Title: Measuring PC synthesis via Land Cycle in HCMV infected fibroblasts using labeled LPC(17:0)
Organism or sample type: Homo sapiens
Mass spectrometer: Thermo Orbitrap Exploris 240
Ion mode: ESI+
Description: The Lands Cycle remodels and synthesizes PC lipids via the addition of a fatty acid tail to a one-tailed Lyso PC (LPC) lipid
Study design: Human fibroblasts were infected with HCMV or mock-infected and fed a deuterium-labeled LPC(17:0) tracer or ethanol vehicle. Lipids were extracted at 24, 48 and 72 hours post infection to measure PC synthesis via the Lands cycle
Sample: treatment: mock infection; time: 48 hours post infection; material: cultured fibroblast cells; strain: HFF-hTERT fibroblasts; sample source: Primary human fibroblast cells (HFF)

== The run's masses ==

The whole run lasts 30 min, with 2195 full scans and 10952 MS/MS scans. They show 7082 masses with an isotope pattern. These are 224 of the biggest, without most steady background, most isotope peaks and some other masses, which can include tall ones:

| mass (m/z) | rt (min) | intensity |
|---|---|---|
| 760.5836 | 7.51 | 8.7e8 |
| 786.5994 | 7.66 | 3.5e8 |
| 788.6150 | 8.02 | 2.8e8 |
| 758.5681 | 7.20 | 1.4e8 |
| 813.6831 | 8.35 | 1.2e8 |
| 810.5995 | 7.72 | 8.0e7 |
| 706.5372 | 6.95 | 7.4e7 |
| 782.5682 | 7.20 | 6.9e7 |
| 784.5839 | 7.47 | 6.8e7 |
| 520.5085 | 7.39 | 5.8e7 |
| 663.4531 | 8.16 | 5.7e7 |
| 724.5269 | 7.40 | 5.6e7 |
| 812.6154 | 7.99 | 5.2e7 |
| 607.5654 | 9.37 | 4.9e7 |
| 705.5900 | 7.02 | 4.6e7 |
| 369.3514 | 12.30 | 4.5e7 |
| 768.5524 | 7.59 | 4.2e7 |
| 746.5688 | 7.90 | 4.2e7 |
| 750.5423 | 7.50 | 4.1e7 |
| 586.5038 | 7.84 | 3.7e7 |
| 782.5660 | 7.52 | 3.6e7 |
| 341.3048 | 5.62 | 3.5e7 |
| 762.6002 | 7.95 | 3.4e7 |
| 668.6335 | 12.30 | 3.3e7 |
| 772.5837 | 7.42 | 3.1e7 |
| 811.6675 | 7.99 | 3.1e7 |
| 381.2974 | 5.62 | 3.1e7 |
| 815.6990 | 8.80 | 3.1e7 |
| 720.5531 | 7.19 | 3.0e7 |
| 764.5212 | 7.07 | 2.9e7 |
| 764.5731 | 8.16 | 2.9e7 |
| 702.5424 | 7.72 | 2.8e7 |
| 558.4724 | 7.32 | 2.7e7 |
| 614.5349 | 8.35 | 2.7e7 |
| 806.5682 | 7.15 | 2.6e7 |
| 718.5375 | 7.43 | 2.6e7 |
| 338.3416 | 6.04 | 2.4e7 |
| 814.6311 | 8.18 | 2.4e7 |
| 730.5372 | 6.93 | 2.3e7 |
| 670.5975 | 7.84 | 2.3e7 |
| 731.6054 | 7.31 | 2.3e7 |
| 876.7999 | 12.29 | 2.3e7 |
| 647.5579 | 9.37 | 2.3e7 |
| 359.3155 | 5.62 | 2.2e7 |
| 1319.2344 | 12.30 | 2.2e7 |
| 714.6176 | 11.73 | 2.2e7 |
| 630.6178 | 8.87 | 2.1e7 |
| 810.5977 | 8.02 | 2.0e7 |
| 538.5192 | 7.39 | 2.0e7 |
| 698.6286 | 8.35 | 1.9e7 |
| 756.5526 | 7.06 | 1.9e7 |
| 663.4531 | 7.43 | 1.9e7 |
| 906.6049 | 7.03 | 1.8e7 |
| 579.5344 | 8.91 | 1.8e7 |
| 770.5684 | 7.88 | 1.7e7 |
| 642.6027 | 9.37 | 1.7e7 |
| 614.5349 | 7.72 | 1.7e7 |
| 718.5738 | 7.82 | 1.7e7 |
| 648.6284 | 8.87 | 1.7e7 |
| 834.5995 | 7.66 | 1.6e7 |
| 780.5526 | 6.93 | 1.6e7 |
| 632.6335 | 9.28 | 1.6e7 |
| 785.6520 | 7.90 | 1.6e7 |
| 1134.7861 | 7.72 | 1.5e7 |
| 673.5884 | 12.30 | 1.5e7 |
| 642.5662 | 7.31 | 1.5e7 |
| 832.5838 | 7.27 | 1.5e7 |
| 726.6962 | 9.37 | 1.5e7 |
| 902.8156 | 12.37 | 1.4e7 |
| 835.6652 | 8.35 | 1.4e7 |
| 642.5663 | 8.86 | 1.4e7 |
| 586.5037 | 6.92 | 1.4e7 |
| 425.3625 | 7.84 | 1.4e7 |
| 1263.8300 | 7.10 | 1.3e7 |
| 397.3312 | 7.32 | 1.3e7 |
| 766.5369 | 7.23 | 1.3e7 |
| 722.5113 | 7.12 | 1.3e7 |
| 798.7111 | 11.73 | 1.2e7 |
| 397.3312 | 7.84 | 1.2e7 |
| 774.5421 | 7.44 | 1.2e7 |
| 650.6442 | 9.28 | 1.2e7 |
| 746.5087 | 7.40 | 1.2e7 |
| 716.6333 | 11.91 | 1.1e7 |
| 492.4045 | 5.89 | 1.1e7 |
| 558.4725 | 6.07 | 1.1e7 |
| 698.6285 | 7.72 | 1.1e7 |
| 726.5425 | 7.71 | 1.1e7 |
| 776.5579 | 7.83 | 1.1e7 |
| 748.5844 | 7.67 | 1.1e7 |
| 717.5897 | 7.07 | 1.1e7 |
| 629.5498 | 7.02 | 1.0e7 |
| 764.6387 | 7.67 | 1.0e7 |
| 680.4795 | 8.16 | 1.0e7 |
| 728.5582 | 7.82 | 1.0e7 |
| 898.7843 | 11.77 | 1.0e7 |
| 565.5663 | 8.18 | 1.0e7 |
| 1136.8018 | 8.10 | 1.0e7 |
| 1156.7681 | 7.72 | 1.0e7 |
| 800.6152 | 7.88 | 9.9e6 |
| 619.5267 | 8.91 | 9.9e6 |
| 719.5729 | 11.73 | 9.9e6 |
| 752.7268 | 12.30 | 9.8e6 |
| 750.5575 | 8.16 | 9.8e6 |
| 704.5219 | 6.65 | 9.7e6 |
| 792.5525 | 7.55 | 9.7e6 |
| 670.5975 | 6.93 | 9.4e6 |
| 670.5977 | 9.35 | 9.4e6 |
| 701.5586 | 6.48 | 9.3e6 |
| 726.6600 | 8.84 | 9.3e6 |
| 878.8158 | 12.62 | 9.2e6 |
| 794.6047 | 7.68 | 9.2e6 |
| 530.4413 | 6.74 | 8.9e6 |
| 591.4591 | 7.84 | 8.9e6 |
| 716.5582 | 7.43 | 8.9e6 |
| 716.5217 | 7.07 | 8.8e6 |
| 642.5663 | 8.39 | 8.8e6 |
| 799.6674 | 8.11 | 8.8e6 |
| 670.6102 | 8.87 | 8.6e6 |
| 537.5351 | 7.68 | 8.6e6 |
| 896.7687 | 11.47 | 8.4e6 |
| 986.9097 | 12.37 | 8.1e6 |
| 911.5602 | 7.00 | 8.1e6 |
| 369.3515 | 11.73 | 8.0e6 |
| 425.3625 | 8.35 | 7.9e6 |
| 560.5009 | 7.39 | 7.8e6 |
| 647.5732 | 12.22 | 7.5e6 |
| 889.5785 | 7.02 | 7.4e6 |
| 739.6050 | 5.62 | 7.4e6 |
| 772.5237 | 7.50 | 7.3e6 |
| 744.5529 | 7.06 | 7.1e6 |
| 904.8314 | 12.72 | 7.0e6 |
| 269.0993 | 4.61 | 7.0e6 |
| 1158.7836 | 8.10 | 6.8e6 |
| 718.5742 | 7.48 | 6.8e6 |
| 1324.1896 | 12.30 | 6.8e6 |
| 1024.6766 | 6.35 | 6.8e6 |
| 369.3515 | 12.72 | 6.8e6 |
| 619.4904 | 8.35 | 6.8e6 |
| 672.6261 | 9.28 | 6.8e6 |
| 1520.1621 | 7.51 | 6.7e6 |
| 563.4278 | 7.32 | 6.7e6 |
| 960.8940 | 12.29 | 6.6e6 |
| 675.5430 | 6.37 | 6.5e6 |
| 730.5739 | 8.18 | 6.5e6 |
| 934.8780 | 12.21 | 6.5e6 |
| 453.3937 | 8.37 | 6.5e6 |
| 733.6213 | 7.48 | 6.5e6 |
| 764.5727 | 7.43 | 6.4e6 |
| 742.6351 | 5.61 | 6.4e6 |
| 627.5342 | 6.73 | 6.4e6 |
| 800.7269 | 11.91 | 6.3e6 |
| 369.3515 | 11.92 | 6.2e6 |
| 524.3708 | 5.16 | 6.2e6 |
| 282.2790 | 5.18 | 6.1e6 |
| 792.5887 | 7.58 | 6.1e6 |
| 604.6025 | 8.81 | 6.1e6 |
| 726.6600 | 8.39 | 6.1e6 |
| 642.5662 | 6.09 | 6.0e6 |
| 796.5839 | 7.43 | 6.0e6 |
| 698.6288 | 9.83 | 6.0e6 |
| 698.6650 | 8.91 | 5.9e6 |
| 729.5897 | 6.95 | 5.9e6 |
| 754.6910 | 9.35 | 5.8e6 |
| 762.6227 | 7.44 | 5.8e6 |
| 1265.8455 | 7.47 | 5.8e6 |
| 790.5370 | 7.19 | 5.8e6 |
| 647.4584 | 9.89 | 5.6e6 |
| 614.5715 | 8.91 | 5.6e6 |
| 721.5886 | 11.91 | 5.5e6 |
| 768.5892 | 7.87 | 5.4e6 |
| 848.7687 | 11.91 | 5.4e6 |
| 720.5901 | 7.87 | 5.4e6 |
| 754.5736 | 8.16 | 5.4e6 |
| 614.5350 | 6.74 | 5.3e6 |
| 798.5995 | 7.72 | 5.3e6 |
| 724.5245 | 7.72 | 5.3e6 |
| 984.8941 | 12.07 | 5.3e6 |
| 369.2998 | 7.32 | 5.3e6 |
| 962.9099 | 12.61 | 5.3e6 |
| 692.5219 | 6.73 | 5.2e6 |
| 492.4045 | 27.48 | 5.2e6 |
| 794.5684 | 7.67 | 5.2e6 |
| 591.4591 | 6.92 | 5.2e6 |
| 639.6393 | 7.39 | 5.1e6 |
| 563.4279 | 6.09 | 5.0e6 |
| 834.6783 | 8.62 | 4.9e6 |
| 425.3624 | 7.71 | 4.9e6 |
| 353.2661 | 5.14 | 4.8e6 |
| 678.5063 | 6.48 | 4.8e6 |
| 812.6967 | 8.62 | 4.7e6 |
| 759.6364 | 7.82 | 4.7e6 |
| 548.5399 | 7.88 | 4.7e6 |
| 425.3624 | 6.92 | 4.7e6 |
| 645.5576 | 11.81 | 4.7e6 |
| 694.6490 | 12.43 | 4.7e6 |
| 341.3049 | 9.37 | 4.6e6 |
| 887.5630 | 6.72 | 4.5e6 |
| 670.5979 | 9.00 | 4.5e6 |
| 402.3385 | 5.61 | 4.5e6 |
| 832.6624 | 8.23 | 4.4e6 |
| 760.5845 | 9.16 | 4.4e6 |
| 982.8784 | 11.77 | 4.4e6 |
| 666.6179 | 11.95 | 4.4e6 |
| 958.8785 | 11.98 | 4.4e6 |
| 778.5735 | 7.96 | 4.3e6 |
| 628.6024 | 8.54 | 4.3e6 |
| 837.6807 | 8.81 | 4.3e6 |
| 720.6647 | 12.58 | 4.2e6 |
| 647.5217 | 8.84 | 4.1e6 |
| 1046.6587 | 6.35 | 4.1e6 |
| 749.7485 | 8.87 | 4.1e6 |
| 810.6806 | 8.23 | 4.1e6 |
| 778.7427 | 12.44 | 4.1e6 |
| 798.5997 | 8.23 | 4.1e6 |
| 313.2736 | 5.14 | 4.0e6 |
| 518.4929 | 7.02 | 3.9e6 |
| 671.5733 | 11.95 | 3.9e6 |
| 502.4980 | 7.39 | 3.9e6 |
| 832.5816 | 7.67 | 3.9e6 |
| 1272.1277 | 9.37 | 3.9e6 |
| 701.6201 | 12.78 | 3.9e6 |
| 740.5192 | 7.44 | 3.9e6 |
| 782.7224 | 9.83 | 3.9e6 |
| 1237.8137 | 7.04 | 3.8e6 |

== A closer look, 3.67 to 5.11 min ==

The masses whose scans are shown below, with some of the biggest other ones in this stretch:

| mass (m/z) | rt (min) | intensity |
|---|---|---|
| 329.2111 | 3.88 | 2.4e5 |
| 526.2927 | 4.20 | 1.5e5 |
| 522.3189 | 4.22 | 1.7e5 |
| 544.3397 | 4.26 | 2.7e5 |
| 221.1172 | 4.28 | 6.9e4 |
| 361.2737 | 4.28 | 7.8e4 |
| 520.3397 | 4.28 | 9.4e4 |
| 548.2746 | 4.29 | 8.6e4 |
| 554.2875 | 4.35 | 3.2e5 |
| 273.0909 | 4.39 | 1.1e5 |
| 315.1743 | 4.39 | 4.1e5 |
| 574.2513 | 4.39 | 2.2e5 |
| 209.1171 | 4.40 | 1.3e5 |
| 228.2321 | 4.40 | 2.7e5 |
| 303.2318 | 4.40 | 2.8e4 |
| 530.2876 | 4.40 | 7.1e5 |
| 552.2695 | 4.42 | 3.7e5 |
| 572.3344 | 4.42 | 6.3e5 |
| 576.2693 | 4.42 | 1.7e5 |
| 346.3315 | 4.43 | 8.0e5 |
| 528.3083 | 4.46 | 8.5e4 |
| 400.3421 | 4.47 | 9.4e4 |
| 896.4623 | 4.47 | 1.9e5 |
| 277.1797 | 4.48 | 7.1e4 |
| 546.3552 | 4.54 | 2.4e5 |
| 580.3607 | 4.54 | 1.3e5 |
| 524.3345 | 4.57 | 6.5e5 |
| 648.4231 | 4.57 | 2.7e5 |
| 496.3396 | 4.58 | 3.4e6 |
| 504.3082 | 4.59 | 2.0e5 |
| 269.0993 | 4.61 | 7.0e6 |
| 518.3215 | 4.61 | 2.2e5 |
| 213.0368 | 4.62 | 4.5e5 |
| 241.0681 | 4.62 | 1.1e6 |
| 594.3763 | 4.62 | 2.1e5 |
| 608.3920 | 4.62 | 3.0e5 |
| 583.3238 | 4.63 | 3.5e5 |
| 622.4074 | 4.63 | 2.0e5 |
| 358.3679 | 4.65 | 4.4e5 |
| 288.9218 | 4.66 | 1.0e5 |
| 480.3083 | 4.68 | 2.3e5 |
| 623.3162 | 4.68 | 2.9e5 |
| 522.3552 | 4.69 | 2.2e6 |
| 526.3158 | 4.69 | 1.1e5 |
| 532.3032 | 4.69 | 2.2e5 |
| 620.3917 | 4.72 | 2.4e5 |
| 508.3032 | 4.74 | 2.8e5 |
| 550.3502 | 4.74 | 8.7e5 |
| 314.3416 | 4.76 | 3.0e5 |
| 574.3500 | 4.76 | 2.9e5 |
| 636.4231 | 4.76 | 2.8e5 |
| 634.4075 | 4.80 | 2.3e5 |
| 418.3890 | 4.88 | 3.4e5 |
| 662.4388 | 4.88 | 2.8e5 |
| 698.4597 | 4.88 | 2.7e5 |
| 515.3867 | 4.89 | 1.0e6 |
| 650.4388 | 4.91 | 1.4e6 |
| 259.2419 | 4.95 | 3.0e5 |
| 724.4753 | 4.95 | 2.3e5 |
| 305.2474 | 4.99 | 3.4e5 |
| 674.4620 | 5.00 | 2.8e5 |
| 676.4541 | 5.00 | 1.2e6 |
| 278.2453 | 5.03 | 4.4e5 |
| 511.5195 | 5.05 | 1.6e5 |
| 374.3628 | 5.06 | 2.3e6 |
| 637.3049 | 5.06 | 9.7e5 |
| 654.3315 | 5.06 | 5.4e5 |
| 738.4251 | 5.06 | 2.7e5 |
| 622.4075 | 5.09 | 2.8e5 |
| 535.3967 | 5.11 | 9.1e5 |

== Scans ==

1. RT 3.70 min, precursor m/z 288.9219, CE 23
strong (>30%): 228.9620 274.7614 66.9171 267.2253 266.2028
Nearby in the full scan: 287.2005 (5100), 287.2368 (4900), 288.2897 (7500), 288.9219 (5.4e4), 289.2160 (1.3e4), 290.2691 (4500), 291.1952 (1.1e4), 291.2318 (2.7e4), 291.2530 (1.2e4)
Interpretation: Reads as inorganic or metal-containing ion.

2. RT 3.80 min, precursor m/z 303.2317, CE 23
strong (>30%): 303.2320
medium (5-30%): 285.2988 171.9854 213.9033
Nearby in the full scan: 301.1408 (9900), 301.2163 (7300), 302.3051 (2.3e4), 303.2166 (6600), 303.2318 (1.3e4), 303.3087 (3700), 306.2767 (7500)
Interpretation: Ion formula probably C20H31O2+.

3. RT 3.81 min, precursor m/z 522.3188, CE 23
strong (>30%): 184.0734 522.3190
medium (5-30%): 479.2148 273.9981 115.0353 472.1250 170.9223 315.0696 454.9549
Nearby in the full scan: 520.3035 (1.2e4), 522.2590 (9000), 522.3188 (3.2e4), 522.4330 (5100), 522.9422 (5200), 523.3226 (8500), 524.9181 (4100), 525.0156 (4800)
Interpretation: Tentatively the lipid PC 17:1 (C25H49NO8P, [M]+).
Fragment ions: 184.0734 C5H15NO4P+; 522.3190 precursor

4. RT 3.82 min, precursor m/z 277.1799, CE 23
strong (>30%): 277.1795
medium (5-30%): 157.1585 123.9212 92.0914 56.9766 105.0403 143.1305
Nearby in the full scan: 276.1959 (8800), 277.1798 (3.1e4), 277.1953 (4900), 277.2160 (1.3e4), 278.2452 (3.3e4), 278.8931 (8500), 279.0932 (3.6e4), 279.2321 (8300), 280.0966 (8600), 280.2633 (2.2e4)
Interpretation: Composition C17H25O3+; not identified further. This scan alone may not settle the call.

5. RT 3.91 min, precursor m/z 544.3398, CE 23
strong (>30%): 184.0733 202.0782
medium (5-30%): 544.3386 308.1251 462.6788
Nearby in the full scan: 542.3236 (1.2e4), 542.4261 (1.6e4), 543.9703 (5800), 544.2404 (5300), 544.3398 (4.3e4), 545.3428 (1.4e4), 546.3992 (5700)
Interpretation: Composition C28H51NO7P+; not identified further.
Fragment ions: 184.0733 C5H15NO4P+; 308.1251 C12H23NO6P+; 544.3386 precursor

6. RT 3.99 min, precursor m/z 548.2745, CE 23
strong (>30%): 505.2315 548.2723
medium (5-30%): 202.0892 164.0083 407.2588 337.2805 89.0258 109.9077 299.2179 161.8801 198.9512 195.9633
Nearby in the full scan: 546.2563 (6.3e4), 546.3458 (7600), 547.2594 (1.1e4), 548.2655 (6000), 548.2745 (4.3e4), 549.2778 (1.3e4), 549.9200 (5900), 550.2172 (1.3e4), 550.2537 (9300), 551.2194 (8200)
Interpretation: Tentatively the lipid LPE 22:6 (C27H44NO7P, [M+Na]+). Another ion of the same compound would help confirm this.
Fragment ions: 164.0083 C2H8NNaO4P+; 195.9633 C3H3NO7P+; 407.2588 C23H38NO3P+•; 505.2315 C25H39NaO7P+ (loss of C2H5N); 548.2723 precursor

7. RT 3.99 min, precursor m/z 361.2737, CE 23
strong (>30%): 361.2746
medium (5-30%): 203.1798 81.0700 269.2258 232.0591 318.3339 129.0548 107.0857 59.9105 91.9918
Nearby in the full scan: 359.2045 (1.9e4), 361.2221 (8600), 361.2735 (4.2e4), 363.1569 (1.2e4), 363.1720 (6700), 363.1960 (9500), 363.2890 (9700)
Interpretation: Likely formula C23H36O3 ([M+H]+, ion C23H37O3+).
Structure candidates for C23H36O3 [M+H]+, most likely first: Drostanolone propionate, CCC(=O)OC1CCC2C3CCC4CC(=O)C(C)CC4(C)C3CCC12C: 44%; none of these: 56%
Fragment ions: 81.0700 C6H9+; 107.0857 C8H11+; 129.0548 C6H9O3+; 203.1798 C15H23+; 269.2258 C20H29+ (loss of C3H8O3); 361.2746 precursor

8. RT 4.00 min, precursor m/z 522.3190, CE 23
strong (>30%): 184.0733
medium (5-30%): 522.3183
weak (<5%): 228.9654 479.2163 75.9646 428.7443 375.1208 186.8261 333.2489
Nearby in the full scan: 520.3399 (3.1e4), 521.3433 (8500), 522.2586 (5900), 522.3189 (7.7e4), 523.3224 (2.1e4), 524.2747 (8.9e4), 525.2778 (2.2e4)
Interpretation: Ion formula probably C25H49NO8P+.
Fragment ions: 184.0733 C5H15NO4P+; 522.3183 precursor

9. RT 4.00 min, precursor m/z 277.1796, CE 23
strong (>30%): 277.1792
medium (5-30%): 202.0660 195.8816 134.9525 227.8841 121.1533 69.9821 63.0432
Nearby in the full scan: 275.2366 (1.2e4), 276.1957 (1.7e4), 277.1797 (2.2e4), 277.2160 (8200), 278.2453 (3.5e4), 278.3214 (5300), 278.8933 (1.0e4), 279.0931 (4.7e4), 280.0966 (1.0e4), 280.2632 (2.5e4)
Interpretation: Ion formula probably C17H25O3+. This scan alone may not settle the call.

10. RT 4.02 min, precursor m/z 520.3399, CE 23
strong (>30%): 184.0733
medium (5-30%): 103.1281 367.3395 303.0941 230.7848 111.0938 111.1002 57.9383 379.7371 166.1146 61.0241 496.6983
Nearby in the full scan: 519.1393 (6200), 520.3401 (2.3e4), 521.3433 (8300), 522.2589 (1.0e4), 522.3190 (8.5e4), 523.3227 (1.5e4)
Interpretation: Tentatively the lipid LPC 18:2 (C26H50NO7P, [M+H]+).
Fragment ions: 184.0733 C5H15NO4P+

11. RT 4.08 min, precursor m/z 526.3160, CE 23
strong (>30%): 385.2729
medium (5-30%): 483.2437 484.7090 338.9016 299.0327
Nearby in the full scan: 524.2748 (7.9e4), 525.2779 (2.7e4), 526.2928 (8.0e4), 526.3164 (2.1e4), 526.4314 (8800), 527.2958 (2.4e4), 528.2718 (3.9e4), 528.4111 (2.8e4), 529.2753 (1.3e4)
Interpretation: Ion formula probably C31H44NO6+. The spectrum may be mixed.
Fragment ions: 385.2729 C25H37O3+

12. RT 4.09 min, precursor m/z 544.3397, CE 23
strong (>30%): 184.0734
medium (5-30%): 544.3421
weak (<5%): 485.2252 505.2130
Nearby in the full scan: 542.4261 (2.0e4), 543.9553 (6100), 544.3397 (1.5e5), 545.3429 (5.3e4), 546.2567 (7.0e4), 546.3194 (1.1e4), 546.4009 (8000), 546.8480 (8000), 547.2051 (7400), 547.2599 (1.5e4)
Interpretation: Tentatively the lipid LPC 20:4 (C28H50NO7P, [M+H]+).
Fragment ions: 184.0734 C5H15NO4P+; 544.3421 precursor

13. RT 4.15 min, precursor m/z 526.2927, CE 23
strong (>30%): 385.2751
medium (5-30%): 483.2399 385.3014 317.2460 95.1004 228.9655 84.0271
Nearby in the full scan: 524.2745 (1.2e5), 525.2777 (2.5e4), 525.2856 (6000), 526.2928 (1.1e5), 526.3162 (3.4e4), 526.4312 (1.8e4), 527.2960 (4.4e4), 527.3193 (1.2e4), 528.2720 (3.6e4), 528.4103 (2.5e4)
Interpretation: Appears at about the same time as scan 6, and together they fit one molecule, C27H44NO7P, as [M+Na]+ there and [M+H]+ here. Level 3: LPE 22:6 | C27H44NO7P | [M+H]+. The chain is known only by its carbons and double bonds.

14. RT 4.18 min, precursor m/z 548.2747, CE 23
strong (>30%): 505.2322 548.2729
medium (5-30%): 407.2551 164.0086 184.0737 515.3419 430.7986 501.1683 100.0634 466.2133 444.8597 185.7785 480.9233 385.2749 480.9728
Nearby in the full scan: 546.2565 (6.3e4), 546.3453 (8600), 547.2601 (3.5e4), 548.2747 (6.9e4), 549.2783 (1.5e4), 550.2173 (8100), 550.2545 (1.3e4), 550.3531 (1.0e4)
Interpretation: Appears at about the same time as scan 13, and the two masses fit one molecule, C27H44NO7P, as [M+H]+ there and [M+Na]+ here. That would make the ion C27H44NNaO7P+.
Fragment ions: 164.0086 C2H8NNaO4P+; 407.2551 C25H36NaO3+; 505.2322 C25H39NaO7P+ (loss of C2H5N); 548.2729 precursor

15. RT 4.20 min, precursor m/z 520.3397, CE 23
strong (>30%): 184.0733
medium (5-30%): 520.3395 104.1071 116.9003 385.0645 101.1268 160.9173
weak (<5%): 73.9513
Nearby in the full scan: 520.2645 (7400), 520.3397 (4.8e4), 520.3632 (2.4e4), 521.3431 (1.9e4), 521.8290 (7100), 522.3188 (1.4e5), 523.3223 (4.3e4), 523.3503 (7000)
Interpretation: [M+H]+ of LPC 18:2, C26H50NO7P (rule-based lipid annotation). The chain is known only by its carbons and double bonds.
Fragment ions: 104.1071 C5H14NO+; 184.0733 C5H15NO4P+; 520.3395 precursor

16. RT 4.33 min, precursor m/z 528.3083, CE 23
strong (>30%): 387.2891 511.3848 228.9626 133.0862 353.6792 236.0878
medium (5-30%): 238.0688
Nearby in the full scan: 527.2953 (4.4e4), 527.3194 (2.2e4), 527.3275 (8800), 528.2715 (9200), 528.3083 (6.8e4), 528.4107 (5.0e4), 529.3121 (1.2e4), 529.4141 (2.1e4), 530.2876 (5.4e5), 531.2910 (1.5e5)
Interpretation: Level 3: LPE 22:5 | C27H46NO7P | [M+H]+. Double-bond position and branching are not determined.
Fragment ions: 387.2891 C25H39O3+

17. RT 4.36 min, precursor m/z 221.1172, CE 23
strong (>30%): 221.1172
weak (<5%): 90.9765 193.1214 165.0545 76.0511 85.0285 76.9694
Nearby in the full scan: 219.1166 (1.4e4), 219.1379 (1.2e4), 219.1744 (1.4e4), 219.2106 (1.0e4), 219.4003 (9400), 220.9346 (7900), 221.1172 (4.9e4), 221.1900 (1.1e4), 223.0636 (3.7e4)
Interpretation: Ion formula probably C13H17O3+.
Structure candidates for C13H16O3 [M+H]+, most likely first: Cc1cc2c(c(O)c1C=O)CCC(C)(C)O2: 10%; 7-methoxy-2,2-dimethyl-3,4-dihydrochromene-6-carbaldehyde, COc1cc2c(cc1C=O)CCC(C)(C)O2: 4%; none of these: 86%
Fragment ions: 85.0285 C4H5O2+; 165.0545 C9H9O3+ (loss of C4H8); 193.1214 C12H17O2+ (loss of CO); 221.1172 precursor

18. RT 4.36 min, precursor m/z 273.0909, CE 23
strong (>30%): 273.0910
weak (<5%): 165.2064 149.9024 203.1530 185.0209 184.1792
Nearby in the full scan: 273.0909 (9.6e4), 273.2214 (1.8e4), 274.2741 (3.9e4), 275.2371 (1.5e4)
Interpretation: Ion formula probably C19H13O2+. This scan alone may not settle the call.

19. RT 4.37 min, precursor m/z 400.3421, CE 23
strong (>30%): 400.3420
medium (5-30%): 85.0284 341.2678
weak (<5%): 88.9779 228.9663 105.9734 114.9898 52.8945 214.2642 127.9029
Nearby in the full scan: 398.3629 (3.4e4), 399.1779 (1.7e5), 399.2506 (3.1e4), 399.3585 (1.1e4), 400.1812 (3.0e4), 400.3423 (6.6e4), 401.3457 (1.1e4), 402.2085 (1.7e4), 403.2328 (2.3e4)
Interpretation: Composition C23H46NO4+; not identified further.

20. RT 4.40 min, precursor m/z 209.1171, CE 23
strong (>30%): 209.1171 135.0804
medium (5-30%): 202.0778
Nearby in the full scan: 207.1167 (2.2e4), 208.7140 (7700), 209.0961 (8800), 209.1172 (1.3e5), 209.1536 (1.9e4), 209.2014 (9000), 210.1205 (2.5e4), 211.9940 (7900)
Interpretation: Composition C12H17O3+; not identified further.
Structure candidates for C12H16O3 [M+H]+, most likely first: ethyl 2-(4-methoxyphenyl)propanoate, CCOC(=O)C(C)c1ccc(OC)cc1: 15%; none of these: 85%
Fragment ions: 135.0804 C9H11O+ (loss of C3H6O2); 209.1171 precursor

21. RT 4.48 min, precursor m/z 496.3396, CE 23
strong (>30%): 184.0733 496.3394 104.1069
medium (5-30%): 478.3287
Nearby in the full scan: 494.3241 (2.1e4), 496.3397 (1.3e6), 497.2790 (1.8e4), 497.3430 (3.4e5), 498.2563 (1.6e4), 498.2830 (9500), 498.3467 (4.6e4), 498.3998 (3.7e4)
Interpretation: Composition C24H51NO7P+; not identified further.
Fragment ions: 104.1069 C5H14NO+; 184.0733 C5H15NO4P+; 478.3287 C24H49NO6P+ (loss of H2O); 496.3394 precursor

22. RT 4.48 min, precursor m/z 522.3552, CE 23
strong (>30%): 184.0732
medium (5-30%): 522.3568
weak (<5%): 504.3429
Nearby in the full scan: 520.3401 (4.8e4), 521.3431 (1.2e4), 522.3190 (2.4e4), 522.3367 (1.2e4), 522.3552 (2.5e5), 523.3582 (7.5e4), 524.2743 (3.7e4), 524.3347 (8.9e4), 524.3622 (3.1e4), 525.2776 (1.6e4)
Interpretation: Composition C26H53NO7P+; not identified further.
Fragment ions: 184.0732 C5H15NO4P+; 522.3568 precursor

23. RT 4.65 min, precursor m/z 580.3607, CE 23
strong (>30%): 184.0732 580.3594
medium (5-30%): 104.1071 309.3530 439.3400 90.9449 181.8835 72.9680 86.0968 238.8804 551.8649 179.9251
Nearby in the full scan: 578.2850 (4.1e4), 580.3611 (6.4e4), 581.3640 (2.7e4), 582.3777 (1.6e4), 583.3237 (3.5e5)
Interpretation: Composition C28H55NO9P+; not identified further.
Fragment ions: 86.0968 C5H12N+; 104.1071 C5H14NO+; 184.0732 C5H15NO4P+; 580.3594 precursor

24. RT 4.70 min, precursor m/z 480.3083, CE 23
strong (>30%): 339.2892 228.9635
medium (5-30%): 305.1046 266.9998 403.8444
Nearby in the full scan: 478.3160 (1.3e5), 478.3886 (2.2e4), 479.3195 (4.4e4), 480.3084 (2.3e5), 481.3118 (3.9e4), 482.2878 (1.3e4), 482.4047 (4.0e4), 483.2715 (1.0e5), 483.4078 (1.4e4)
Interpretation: Lipid: LPE 18:1 (C23H46NO7P, [M+H]+). Double-bond position and branching are not determined.
Fragment ions: 339.2892 C21H39O3+

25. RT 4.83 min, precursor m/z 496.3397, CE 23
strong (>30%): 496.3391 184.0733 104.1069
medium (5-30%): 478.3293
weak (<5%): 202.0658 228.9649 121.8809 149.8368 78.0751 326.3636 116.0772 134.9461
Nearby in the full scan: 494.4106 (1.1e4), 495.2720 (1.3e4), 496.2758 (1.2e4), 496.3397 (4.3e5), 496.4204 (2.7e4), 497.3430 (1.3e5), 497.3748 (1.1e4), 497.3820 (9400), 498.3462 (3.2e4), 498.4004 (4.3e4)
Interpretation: Fragments are those of a lysophosphatidylcholine. Mass fits LPC 16:0, C24H50NO7P, as [M+H]+. Branching and the place of the chain on the backbone are not determined.
Fragment ions: 104.1069 C5H14NO+; 184.0733 C5H15NO4P+; 478.3293 C24H49NO6P+ (loss of H2O); 496.3391 precursor

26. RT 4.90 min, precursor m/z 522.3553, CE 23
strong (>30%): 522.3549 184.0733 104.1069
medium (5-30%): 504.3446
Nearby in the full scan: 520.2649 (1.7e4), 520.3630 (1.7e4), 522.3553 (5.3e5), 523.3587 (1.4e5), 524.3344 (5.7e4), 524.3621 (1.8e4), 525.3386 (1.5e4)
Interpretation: lysophosphatidylcholine; LPC 18:1; C26H52NO7P; [M+H]+. Double-bond position and branching are not determined.
Fragment ions: 104.1069 C5H14NO+; 184.0733 C5H15NO4P+; 504.3446 C26H51NO6P+ (loss of H2O); 522.3549 precursor

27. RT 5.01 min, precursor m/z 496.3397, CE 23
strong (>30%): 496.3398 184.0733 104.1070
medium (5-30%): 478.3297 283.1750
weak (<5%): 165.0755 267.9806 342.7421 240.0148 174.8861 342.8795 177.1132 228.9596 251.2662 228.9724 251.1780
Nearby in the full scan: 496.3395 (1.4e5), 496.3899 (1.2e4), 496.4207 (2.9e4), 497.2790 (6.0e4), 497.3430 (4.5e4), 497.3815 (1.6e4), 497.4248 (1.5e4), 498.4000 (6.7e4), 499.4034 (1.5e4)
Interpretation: Level 3: LPC 16:0 | C24H50NO7P | [M+H]+. The spectrum gives chain length, not branching or attachment site.
Fragment ions: 104.1070 C5H14NO+; 184.0733 C5H15NO4P+; 251.1780 C12H28O3P+; 478.3297 C24H49NO6P+ (loss of H2O); 496.3398 precursor

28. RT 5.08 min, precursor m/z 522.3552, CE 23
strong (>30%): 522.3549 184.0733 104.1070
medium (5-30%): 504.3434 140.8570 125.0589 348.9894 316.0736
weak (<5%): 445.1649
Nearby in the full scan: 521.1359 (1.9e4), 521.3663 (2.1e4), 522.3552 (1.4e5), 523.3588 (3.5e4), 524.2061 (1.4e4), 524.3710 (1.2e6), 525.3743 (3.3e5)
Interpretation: [M+H]+ of LPC 18:1, C26H52NO7P (rule-based lipid annotation).
Fragment ions: 104.1070 C5H14NO+; 125.0589 C7H9O2+; 184.0733 C5H15NO4P+; 504.3434 C26H51NO6P+ (loss of H2O); 522.3549 precursor

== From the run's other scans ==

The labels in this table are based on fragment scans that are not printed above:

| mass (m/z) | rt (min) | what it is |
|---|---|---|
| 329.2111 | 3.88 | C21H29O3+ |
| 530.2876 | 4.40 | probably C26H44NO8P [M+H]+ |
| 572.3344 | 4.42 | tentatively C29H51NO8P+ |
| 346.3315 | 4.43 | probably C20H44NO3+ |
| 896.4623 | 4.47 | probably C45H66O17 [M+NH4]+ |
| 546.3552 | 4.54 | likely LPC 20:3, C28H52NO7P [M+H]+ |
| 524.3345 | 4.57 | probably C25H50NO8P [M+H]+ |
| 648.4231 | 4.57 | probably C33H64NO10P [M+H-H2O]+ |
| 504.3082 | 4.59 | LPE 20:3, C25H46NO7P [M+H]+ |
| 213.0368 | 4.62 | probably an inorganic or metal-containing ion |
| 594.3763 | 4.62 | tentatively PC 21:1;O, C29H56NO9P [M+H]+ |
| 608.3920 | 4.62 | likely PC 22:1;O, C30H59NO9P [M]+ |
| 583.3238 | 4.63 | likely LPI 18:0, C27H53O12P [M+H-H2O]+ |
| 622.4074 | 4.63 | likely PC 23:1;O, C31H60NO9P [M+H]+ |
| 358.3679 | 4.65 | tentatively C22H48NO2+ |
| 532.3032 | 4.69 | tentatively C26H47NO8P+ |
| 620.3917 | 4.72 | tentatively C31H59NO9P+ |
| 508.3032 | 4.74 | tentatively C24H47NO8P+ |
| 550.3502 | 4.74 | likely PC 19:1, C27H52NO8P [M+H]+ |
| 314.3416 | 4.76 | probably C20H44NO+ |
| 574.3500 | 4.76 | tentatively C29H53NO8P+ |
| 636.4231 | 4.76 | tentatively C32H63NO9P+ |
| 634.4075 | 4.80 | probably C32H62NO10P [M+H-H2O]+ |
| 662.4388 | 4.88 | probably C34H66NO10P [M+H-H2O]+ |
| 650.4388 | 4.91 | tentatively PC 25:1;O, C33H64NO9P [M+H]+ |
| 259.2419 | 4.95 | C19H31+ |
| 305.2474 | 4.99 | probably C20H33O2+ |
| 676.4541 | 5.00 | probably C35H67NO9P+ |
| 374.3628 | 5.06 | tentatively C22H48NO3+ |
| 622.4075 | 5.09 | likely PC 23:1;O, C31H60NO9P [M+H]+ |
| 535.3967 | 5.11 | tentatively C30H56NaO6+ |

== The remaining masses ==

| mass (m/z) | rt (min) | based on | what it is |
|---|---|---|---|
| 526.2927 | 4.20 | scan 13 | LPE 22:6, C27H44NO7P [M+H]+ |
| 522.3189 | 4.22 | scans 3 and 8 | tentatively PC 17:1, C25H49NO8P [M]+ |
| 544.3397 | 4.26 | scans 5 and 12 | tentatively LPC 20:4, C28H50NO7P [M+H]+ |
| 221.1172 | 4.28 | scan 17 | tentatively C13H17O3+ |
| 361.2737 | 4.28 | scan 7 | probably C23H36O3 [M+H]+ |
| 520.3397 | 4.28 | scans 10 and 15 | LPC 18:2, C26H50NO7P [M+H]+ |
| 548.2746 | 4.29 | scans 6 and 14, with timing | probably [M+Na]+ of the molecule that gives 526.2927 (LPE 22:6) |
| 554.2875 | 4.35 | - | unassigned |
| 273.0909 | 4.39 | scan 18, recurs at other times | tentatively C19H13O2+ (perhaps background, or a peak's tail) |
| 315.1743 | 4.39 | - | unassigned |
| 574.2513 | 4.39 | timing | probably [M+2Na-H]+ of the molecule that gives 530.2876 (C26H44NO8P) |
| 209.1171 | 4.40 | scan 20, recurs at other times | C12H17O3+ (perhaps background, or a peak's tail) |
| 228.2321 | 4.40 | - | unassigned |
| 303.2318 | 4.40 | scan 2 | tentatively C20H31O2+ |
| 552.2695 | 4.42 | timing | probably [M+Na]+ of the molecule that gives 530.2876 (C26H44NO8P) |
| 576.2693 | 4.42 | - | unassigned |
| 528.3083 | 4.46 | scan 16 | LPE 22:5, C27H46NO7P [M+H]+ |
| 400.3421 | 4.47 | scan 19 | probably C23H46NO4+ |
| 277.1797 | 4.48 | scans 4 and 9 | probably C17H25O3+ |
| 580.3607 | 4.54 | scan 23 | C28H55NO9P+ |
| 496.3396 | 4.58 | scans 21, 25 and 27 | LPC 16:0, C24H50NO7P [M+H]+ |
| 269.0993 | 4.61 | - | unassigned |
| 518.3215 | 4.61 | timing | probably [M+Na]+ of the molecule that gives 496.3396 (LPC 16:0) |
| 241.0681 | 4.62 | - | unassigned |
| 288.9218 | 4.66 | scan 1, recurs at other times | probably an inorganic or metal-containing ion (perhaps background, or a peak's tail) |
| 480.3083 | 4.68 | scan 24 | LPE 18:1, C23H46NO7P [M+H]+ |
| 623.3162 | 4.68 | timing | probably [M+Na]+ of the molecule that gives 583.3238 (likely LPI 18:0) |
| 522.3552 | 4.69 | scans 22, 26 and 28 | LPC 18:1, C26H52NO7P [M+H]+ |
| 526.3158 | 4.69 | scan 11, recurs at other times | tentatively C31H44NO6+ (the spectrum may be mixed) (perhaps background, or a peak's tail) |
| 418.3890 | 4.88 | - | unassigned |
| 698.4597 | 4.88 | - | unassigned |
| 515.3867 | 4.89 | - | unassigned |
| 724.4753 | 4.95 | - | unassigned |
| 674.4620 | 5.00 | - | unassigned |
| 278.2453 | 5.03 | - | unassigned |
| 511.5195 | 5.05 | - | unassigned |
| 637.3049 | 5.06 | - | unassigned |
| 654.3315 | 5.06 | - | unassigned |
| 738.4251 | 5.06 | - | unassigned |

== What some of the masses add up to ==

- At 4.20 min, 2 masses probably come from one molecule, LPE 22:6 (C27H44NO7P): 526.2927 [M+H]+ and 548.2746 [M+Na]+.
- At 4.40 min, 3 masses probably come from one molecule, C26H44NO8P: 530.2876 [M+H]+, 552.2695 [M+Na]+ and 574.2513 [M+2Na-H]+.
- At 4.58 min, 2 masses probably come from one molecule, LPC 16:0 (C24H50NO7P): 496.3396 [M+H]+ and 518.3215 [M+Na]+.
- At 4.63 min, 2 masses probably come from one molecule, likely LPI 18:0 (C27H53O12P): 583.3238 [M+H-H2O]+ and 623.3162 [M+Na]+.